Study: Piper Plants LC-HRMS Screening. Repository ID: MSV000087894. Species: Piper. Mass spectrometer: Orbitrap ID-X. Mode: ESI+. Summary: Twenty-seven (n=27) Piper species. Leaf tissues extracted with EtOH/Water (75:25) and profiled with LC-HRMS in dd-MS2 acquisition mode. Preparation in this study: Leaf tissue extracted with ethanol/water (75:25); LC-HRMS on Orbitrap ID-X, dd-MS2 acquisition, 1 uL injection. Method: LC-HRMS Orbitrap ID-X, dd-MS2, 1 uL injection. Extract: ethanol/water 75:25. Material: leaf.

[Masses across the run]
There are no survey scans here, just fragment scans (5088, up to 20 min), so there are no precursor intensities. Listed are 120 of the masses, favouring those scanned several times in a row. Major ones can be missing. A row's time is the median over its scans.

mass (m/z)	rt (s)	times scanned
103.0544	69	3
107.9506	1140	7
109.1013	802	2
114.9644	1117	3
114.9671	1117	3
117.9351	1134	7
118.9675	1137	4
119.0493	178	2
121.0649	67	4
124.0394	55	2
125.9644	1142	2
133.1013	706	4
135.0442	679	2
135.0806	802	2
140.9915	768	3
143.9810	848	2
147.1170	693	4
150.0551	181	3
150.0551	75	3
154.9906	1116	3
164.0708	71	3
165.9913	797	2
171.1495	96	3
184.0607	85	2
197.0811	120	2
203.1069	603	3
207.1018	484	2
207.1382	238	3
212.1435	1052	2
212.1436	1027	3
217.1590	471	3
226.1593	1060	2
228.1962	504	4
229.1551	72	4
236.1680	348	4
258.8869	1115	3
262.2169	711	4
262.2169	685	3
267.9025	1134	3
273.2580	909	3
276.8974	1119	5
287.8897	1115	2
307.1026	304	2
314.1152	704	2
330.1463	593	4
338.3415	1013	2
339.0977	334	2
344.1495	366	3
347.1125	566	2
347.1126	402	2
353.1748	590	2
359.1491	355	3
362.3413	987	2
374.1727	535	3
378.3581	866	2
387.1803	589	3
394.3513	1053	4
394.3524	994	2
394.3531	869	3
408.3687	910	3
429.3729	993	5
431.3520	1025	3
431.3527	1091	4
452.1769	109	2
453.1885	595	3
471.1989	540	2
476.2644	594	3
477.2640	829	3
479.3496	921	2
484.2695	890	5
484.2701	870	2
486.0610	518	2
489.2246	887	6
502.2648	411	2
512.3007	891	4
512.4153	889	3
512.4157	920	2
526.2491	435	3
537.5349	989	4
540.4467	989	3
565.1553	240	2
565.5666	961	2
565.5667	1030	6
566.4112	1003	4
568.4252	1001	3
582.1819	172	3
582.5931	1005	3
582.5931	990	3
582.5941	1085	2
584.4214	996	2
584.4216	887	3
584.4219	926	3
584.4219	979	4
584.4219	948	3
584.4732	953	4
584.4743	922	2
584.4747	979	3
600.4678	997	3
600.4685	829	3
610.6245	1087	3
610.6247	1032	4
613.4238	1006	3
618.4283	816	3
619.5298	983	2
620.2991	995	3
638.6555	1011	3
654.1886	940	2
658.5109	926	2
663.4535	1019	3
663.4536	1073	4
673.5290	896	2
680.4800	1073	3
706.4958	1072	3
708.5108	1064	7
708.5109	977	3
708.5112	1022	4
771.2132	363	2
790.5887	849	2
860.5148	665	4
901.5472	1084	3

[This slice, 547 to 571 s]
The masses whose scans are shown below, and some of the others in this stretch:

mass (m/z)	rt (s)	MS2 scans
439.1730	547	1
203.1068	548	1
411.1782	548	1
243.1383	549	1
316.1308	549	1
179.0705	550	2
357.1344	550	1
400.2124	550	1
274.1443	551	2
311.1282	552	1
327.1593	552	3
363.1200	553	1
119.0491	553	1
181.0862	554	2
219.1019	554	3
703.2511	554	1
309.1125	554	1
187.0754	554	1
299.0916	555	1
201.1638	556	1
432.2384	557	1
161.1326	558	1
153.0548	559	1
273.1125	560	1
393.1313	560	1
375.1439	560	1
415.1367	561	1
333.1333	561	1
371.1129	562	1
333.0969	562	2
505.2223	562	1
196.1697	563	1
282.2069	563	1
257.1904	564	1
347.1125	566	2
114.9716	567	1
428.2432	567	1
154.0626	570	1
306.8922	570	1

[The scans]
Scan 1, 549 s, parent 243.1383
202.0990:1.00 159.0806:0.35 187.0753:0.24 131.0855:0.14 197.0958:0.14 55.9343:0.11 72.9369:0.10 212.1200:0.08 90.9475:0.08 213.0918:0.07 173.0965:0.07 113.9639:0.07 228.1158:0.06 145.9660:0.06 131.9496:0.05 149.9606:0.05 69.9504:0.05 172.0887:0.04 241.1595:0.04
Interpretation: Best ion formula, uncertain: C16H19O2+. Confidence 0.87.
Peaks: m/z 131.0855 C10H11+ | m/z 159.0806 C11H11O+ (loss of C5H8O) | m/z 173.0965 C12H13O+ (loss of C4H6O) | m/z 187.0753 C12H11O2+ (loss of C4H8) | m/z 197.0958 C14H13O+ (loss of C2H6O) | m/z 202.0990 C13H14O2+• | m/z 213.0918 C14H13O2+ (loss of C2H6)

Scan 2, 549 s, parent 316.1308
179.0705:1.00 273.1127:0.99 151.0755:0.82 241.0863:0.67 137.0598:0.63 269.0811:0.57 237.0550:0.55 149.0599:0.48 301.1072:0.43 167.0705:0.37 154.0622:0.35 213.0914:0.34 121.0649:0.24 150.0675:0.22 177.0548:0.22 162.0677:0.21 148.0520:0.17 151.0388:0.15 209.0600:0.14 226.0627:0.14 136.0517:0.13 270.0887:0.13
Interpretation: Likely calcium adduct ion: CaC12H24N2O5+. Confidence 0.59.

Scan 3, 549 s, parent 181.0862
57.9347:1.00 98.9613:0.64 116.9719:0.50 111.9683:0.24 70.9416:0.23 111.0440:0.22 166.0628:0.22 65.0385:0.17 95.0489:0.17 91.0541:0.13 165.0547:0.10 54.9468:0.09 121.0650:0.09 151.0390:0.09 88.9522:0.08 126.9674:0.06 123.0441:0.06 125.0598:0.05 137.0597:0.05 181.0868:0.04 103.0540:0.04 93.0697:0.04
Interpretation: Composition C10H13O3+; not identified further. A better scan would help confirm this. Some main peaks are unassigned, so the spectrum may be mixed.

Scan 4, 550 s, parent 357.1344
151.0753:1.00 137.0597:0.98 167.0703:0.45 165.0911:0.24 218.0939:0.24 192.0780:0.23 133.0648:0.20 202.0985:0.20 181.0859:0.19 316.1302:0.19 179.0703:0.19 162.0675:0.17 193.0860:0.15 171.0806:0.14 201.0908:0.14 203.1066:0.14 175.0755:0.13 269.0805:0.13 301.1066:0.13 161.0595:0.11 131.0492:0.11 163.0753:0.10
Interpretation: Composition C20H21O6+; not identified further. A better scan would help confirm this. Confidence 0.95.
Peaks: m/z 131.0492 C9H7O+ | m/z 133.0648 C9H9O+ | m/z 137.0597 C8H9O2+ | m/z 151.0753 C9H11O2+ | m/z 161.0595 C10H9O2+ | m/z 162.0675 C10H10O2+• | m/z 163.0753 C10H11O2+ | m/z 165.0911 C10H13O2+ | m/z 167.0703 C9H11O3+ | m/z 171.0806 C12H11O+ | m/z 175.0755 C11H11O2+ | m/z 179.0703 C10H11O3+ | m/z 181.0859 C10H13O3+ | m/z 192.0780 C11H12O3+• | m/z 193.0860 C11H13O3+ | m/z 201.0908 C13H13O2+ | m/z 202.0985 C13H14O2+• | m/z 203.1066 C13H15O2+ | m/z 218.0939 C13H14O3+• | m/z 269.0805 C16H13O4+ (loss of C4H8O2) | m/z 301.1066 C17H17O5+ (loss of C3H4O) | m/z 316.1302 C18H20O5+•

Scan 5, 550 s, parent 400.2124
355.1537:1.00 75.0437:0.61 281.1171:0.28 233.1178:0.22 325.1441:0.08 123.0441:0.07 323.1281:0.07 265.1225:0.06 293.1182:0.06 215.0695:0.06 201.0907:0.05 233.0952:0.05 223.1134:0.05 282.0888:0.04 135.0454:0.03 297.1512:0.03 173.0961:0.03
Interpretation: Best ion formula, uncertain: C23H30NO5+. Another ion of the same compound would help confirm this. Confidence 0.66.
Peaks: m/z 75.0437 C3H7O2+ | m/z 123.0441 C7H7O2+ | m/z 201.0907 C13H13O2+ | m/z 215.0695 C13H11O3+ | m/z 233.1178 C14H17O3+ | m/z 265.1225 C18H17O2+ | m/z 281.1171 C18H17O3+ | m/z 323.1281 C20H19O4+ | m/z 325.1441 C20H21O4+ (loss of C3H9NO) | m/z 355.1537 C21H23O5+ (loss of C2H7N)

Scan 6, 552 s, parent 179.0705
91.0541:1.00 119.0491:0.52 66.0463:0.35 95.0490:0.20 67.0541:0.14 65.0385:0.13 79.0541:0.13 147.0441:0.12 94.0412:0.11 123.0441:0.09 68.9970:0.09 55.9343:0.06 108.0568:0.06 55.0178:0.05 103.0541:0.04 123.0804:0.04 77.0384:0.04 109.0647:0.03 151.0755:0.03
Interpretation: Composition C10H11O3+; not identified further. Possibly formed in the source. Confidence 1.00.
Peaks: m/z 55.0178 C3H3O+ | m/z 65.0385 C5H5+ | m/z 67.0541 C5H7+ | m/z 68.9970 C3HO2+ | m/z 79.0541 C6H7+ | m/z 91.0541 C7H7+ (loss of C3H4O3) | m/z 94.0412 C6H6O+• | m/z 95.0490 C6H7O+ (loss of C4H4O2) | m/z 103.0541 C8H7+ (loss of C2H4O3) | m/z 119.0491 C8H7O+ (loss of C2H4O2) | m/z 123.0441 C7H7O2+ (loss of C3H4O) | m/z 123.0804 C8H11O+ (loss of C2O2) | m/z 147.0441 C9H7O2+ (loss of CH4O)

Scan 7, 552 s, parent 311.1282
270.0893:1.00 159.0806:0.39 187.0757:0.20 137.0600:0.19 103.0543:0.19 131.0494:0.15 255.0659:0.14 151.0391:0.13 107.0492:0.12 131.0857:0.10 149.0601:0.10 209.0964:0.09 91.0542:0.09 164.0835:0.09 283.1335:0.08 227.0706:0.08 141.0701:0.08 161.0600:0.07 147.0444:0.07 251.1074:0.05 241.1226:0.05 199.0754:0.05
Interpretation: Composition C19H19O4+; not identified further. Confidence 1.00.
Peaks: m/z 91.0542 C7H7+ | m/z 103.0543 C8H7+ | m/z 107.0492 C7H7O+ | m/z 131.0494 C9H7O+ | m/z 131.0857 C10H11+ | m/z 137.0600 C8H9O2+ | m/z 141.0701 C11H9+ | m/z 147.0444 C9H7O2+ | m/z 149.0601 C9H9O2+ | m/z 151.0391 C8H7O3+ | m/z 159.0806 C11H11O+ | m/z 161.0600 C10H9O2+ | m/z 187.0757 C12H11O2+ | m/z 199.0754 C13H11O2+ | m/z 209.0964 C15H13O+ | m/z 227.0706 C14H11O3+ (loss of C5H8O) | m/z 241.1226 C16H17O2+ (loss of C3H2O2) | m/z 251.1074 C17H15O2+ (loss of C2H4O2) | m/z 255.0659 C15H11O4+ (loss of C4H8) | m/z 270.0893 C16H14O4+• | m/z 283.1335 C18H19O3+ (loss of CO)

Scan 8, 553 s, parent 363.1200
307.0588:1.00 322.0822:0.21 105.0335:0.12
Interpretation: C20H20NaO5+; most likely C20H20O5 as [M+Na]+. No structure assigned.

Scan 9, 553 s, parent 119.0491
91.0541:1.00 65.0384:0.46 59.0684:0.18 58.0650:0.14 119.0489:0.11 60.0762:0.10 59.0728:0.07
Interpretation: Composition C8H7O+; not identified further. Confidence 0.99.
Peaks: m/z 65.0384 C5H5+ (loss of C3H2O) | m/z 91.0541 C7H7+ (loss of CO) | m/z 119.0489 C8H7O+ (precursor)

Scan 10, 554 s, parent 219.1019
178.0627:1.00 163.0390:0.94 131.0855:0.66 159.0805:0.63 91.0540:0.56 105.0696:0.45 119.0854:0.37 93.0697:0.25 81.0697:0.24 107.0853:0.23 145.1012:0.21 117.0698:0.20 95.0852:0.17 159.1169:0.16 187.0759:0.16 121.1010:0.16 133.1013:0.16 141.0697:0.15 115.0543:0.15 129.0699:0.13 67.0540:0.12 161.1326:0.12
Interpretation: Composition C13H15O3+; not identified further. Confidence 0.99.
Peaks: m/z 67.0540 C5H7+ | m/z 81.0697 C6H9+ | m/z 91.0540 C7H7+ | m/z 93.0697 C7H9+ | m/z 95.0852 C7H11+ | m/z 105.0696 C8H9+ | m/z 107.0853 C8H11+ | m/z 115.0543 C9H7+ | m/z 117.0698 C9H9+ | m/z 119.0854 C9H11+ | m/z 121.1010 C9H13+ (loss of C4H2O3) | m/z 129.0699 C10H9+ (loss of C3H6O3) | m/z 131.0855 C10H11+ (loss of C3H4O3) | m/z 133.1013 C10H13+ (loss of C3H2O3) | m/z 141.0697 C11H9+ (loss of C2H6O3) | m/z 145.1012 C11H13+ (loss of C2H2O3) | m/z 159.0805 C11H11O+ (loss of C2H4O2) | m/z 163.0390 C9H7O3+ (loss of C4H8) | m/z 178.0627 C10H10O3+• | m/z 187.0759 C12H11O2+ (loss of CH4O)

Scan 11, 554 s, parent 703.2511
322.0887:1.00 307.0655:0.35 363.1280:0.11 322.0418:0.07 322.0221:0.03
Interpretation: Elutes with scan 8, and together they fit one molecule, C20H20O5, as [M+Na]+ there and [2M+Na]+ here. Tentatively Burchellin, C=CCC12C=C(OC)C(=O)C=C1OC(c1ccc3c(c1)OCO3)C2C or a related isomer (C20H20O5, [2M+Na]+). Another ion of the same compound would help confirm this. Confidence 0.55.
Peaks: m/z 307.0655 C11H15O10+ | m/z 322.0887 C12H18O10+• | m/z 363.1280 C15H23O10+

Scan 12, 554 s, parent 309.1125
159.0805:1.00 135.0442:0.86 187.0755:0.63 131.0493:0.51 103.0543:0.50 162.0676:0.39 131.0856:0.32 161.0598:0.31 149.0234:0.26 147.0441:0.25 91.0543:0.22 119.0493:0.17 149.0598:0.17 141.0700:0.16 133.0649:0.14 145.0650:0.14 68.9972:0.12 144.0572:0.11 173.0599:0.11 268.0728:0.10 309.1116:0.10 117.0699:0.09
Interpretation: C19H17O4+; most likely C19H16O4 as [M+H]+. No structure assigned. Confidence 0.83.
Peaks: m/z 68.9972 C3HO2+ | m/z 91.0543 C7H7+ | m/z 103.0543 C8H7+ | m/z 117.0699 C9H9+ | m/z 119.0493 C8H7O+ | m/z 131.0493 C9H7O+ | m/z 131.0856 C10H11+ | m/z 133.0649 C9H9O+ | m/z 135.0442 C8H7O2+ | m/z 141.0700 C11H9+ | m/z 144.0572 C10H8O+• | m/z 145.0650 C10H9O+ | m/z 147.0441 C9H7O2+ | m/z 149.0234 C8H5O3+ | m/z 149.0598 C9H9O2+ | m/z 159.0805 C11H11O+ | m/z 161.0598 C10H9O2+ | m/z 162.0676 C10H10O2+• | m/z 173.0599 C11H9O2+ | m/z 187.0755 C12H11O2+ | m/z 268.0728 C16H12O4+• | m/z 309.1116 C19H17O4+ (precursor)

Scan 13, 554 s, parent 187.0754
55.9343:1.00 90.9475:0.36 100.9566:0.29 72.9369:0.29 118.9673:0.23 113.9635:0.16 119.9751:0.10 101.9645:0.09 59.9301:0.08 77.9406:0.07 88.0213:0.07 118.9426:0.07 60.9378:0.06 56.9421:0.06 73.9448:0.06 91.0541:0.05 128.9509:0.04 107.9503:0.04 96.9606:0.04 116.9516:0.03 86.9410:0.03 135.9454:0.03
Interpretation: Reads as inorganic or metal-containing ion. Confidence 0.80.

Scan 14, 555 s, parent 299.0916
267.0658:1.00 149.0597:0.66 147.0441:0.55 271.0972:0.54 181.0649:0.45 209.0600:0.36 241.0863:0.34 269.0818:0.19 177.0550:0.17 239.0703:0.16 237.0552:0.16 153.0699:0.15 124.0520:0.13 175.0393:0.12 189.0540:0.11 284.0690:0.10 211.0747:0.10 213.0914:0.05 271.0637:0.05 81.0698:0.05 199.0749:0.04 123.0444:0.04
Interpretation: Composition C17H15O5+; not identified further. Possibly formed in the source. Confidence 0.99.
Peaks: m/z 81.0698 C6H9+ | m/z 123.0444 C7H7O2+ | m/z 124.0520 C7H8O2+• | m/z 147.0441 C9H7O2+ | m/z 149.0597 C9H9O2+ | m/z 153.0699 C12H9+ | m/z 175.0393 C10H7O3+ | m/z 177.0550 C10H9O3+ | m/z 181.0649 C13H9O+ | m/z 189.0540 C11H9O3+ | m/z 199.0749 C13H11O2+ | m/z 209.0600 C14H9O2+ (loss of C3H6O3) | m/z 211.0747 C14H11O2+ (loss of C3H4O3) | m/z 213.0914 C14H13O2+ (loss of C3H2O3) | m/z 237.0552 C15H9O3+ (loss of C2H6O2) | m/z 239.0703 C15H11O3+ (loss of C2H4O2) | m/z 241.0863 C15H13O3+ (loss of C2H2O2) | m/z 267.0658 C16H11O4+ (loss of CH4O) | m/z 271.0972 C16H15O4+ (loss of CO)

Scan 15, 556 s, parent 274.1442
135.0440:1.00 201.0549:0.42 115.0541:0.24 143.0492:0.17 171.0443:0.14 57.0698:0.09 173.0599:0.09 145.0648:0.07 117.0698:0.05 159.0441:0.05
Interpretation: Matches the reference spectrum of Piperlonguminine. Formula C16H19NO3, ion [M+H]+, structure c12ccc(C=CC=CC(=O)NCC(C)C)cc1OCO2.
Peaks: m/z 57.0698 C4H9+ (piece *CC(C)C) | m/z 115.0541 C9H7+ | m/z 117.0698 C9H9+ | m/z 135.0440 C8H7O2+ | m/z 143.0492 C10H7O+ | m/z 145.0648 C10H9O+ | m/z 159.0441 C10H7O2+ | m/z 171.0443 C11H7O2+ | m/z 173.0599 C11H9O2+ (piece *C=CC=Cc1ccc2c(c1)OCO2) | m/z 201.0549 C12H9O3+ (piece *C(=O)C=CC=Cc1ccc2c(c1)OCO2)

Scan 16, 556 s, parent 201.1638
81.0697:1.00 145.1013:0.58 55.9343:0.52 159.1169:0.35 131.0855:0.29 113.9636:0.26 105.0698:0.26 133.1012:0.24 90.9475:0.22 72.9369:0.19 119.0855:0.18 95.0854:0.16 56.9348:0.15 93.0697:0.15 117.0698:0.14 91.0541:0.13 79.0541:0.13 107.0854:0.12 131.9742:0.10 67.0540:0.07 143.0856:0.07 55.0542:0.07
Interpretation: Composition C15H21+; not identified further. Confidence 1.00.
Peaks: m/z 55.0542 C4H7+ | m/z 67.0540 C5H7+ | m/z 79.0541 C6H7+ | m/z 81.0697 C6H9+ | m/z 91.0541 C7H7+ | m/z 93.0697 C7H9+ | m/z 95.0854 C7H11+ | m/z 105.0698 C8H9+ (loss of C7H12) | m/z 107.0854 C8H11+ (loss of C7H10) | m/z 117.0698 C9H9+ (loss of C6H12) | m/z 119.0855 C9H11+ (loss of C6H10) | m/z 131.0855 C10H11+ (loss of C5H10) | m/z 133.1012 C10H13+ (loss of C5H8) | m/z 143.0856 C11H11+ (loss of C4H10) | m/z 145.1013 C11H13+ (loss of C4H8) | m/z 159.1169 C12H15+ (loss of C3H6)

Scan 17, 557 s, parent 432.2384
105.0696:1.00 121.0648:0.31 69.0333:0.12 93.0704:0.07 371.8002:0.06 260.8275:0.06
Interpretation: Best ion formula, uncertain: C24H34NO6+. Confidence 0.85.
Peaks: m/z 69.0333 C4H5O+ | m/z 93.0704 C7H9+ | m/z 105.0696 C8H9+ | m/z 121.0648 C8H9O+

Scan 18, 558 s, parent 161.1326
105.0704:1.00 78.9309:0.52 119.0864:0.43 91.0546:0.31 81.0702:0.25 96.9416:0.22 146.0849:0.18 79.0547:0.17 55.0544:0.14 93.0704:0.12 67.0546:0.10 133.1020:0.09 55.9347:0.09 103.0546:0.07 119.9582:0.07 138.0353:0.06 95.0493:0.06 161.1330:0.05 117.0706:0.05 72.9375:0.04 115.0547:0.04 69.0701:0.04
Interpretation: Best ion formula, uncertain: C12H17+. Confidence 0.82.
Peaks: m/z 55.0544 C4H7+ | m/z 67.0546 C5H7+ (loss of C7H10) | m/z 79.0547 C6H7+ (loss of C6H10) | m/z 81.0702 C6H9+ (loss of C6H8) | m/z 91.0546 C7H7+ (loss of C5H10) | m/z 93.0704 C7H9+ (loss of C5H8) | m/z 103.0546 C8H7+ (loss of C4H10) | m/z 105.0704 C8H9+ (loss of C4H8) | m/z 117.0706 C9H9+ (loss of C3H8) | m/z 119.0864 C9H11+ (loss of C3H6) | m/z 133.1020 C10H13+ (loss of C2H4) | m/z 161.1330 C12H17+ (precursor)
Structure candidates for C12H18O [M+H-H2O]+, most likely first: 1-ethenyl-2-methyl-5-prop-1-en-2-ylcyclohex-2-en-1-ol, C=CC1(O)CC(C(=C)C)CC=C1C 0.09 | CC1(C)C2CC=C(C3(O)CC3)C1C2 0.09 | 3-(6,6-dimethyl-2-bicyclo[3.1.1]hept-2-enyl)prop-2-en-1-ol, CC1(C)C2CC=C(C=CCO)C1C2 0.03 | not listed 0.79

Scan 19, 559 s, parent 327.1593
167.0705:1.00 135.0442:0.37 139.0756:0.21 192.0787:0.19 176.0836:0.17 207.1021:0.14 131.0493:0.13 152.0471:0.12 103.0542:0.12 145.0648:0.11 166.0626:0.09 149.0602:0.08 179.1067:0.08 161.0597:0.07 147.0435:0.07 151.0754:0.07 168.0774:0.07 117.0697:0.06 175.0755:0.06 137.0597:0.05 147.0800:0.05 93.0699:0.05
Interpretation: Composition C20H23O4+; not identified further. Confidence 0.99.
Peaks: m/z 93.0699 C7H9+ | m/z 103.0542 C8H7+ | m/z 117.0697 C9H9+ | m/z 131.0493 C9H7O+ | m/z 135.0442 C8H7O2+ | m/z 137.0597 C8H9O2+ | m/z 139.0756 C8H11O2+ | m/z 145.0648 C10H9O+ | m/z 147.0435 C9H7O2+ | m/z 147.0800 C10H11O+ | m/z 149.0602 C9H9O2+ | m/z 151.0754 C9H11O2+ | m/z 152.0471 C8H8O3+• | m/z 161.0597 C10H9O2+ | m/z 167.0705 C9H11O3+ | m/z 175.0755 C11H11O2+ | m/z 176.0836 C11H12O2+• | m/z 179.1067 C11H15O2+ | m/z 192.0787 C11H12O3+• | m/z 207.1021 C12H15O3+

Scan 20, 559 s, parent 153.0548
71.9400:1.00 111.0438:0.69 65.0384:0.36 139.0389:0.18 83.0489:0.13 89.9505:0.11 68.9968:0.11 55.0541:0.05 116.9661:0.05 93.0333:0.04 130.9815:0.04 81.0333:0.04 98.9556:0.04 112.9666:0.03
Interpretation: Composition C8H9O3+; not identified further. Confidence 0.99.
Peaks: m/z 55.0541 C4H7+ (loss of C4H2O3) | m/z 65.0384 C5H5+ (loss of C3H4O3) | m/z 68.9968 C3HO2+ (loss of C5H8O) | m/z 81.0333 C5H5O+ (loss of C3H4O2) | m/z 83.0489 C5H7O+ (loss of C3H2O2) | m/z 93.0333 C6H5O+ (loss of C2H4O2) | m/z 111.0438 C6H7O2+ (loss of C2H2O) | m/z 139.0389 C7H7O3+ (loss of CH2)

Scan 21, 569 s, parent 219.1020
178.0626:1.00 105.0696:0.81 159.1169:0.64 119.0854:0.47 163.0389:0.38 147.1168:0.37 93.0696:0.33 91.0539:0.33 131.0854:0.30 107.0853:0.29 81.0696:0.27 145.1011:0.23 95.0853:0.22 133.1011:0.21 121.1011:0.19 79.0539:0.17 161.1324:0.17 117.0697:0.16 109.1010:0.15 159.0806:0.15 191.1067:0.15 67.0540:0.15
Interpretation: Composition C13H15O3+; not identified further. Confidence 0.99.
Peaks: m/z 67.0540 C5H7+ | m/z 79.0539 C6H7+ | m/z 81.0696 C6H9+ | m/z 91.0539 C7H7+ | m/z 93.0696 C7H9+ | m/z 95.0853 C7H11+ | m/z 105.0696 C8H9+ | m/z 107.0853 C8H11+ | m/z 117.0697 C9H9+ | m/z 119.0854 C9H11+ | m/z 121.1011 C9H13+ (loss of C4H2O3) | m/z 131.0854 C10H11+ (loss of C3H4O3) | m/z 133.1011 C10H13+ (loss of C3H2O3) | m/z 145.1011 C11H13+ (loss of C2H2O3) | m/z 147.1168 C11H15+ (loss of C2O3) | m/z 159.0806 C11H11O+ (loss of C2H4O2) | m/z 163.0389 C9H7O3+ (loss of C4H8) | m/z 178.0626 C10H10O3+• | m/z 191.1067 C12H15O2+ (loss of CO)

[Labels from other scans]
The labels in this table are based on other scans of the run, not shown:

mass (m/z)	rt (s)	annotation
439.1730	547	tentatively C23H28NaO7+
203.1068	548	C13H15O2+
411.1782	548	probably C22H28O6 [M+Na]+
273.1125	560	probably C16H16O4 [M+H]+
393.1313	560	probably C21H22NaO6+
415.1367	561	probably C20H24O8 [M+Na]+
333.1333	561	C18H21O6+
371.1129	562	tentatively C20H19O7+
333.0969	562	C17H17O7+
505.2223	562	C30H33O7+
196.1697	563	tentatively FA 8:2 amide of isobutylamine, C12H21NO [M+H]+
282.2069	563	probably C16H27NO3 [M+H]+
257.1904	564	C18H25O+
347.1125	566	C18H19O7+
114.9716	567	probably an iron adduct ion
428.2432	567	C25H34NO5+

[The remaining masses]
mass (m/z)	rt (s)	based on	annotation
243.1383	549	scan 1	tentatively C16H19O2+
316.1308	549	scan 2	probably a calcium adduct ion
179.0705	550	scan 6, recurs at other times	C10H11O3+ (perhaps background, or a peak's tail)
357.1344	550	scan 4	probably C20H21O6+
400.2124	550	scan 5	tentatively C23H30NO5+
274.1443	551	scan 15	putatively Piperlonguminine, C16H19NO3 [M+H]+
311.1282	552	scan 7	C19H19O4+
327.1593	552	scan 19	C20H23O4+
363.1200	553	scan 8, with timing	probably [M+Na]+ of the molecule that gives 703.2511 (tentatively Burchellin or an isomer)
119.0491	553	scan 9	C8H7O+
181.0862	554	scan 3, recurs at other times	probably C10H13O3+ (the spectrum may be mixed) (perhaps background, or a peak's tail)
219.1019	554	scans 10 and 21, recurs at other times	C13H15O3+ (perhaps background, or a peak's tail)
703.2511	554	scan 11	tentatively Burchellin or an isomer, C20H20O5 [2M+Na]+
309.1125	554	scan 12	probably C19H16O4 [M+H]+
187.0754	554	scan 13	probably an inorganic or metal-containing ion
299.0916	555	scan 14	C17H15O5+
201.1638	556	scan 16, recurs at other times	C15H21+ (perhaps background, or a peak's tail)
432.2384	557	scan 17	tentatively C24H34NO6+
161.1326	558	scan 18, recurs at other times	tentatively C12H17+ (perhaps background, or a peak's tail)
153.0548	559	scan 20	C8H9O3+
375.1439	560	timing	probably [M+H-H2O]+ of the molecule that gives 415.1367 (C20H24O8)
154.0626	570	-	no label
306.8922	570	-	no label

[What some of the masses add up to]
- At 554 s, 2 masses probably come from one molecule, tentatively Burchellin or an isomer (C20H20O5): 703.2511 [2M+Na]+ and 363.1200 [M+Na]+.
- At 561 s, 2 masses probably come from one molecule, C20H24O8: 415.1367 [M+Na]+ and 375.1439 [M+H-H2O]+.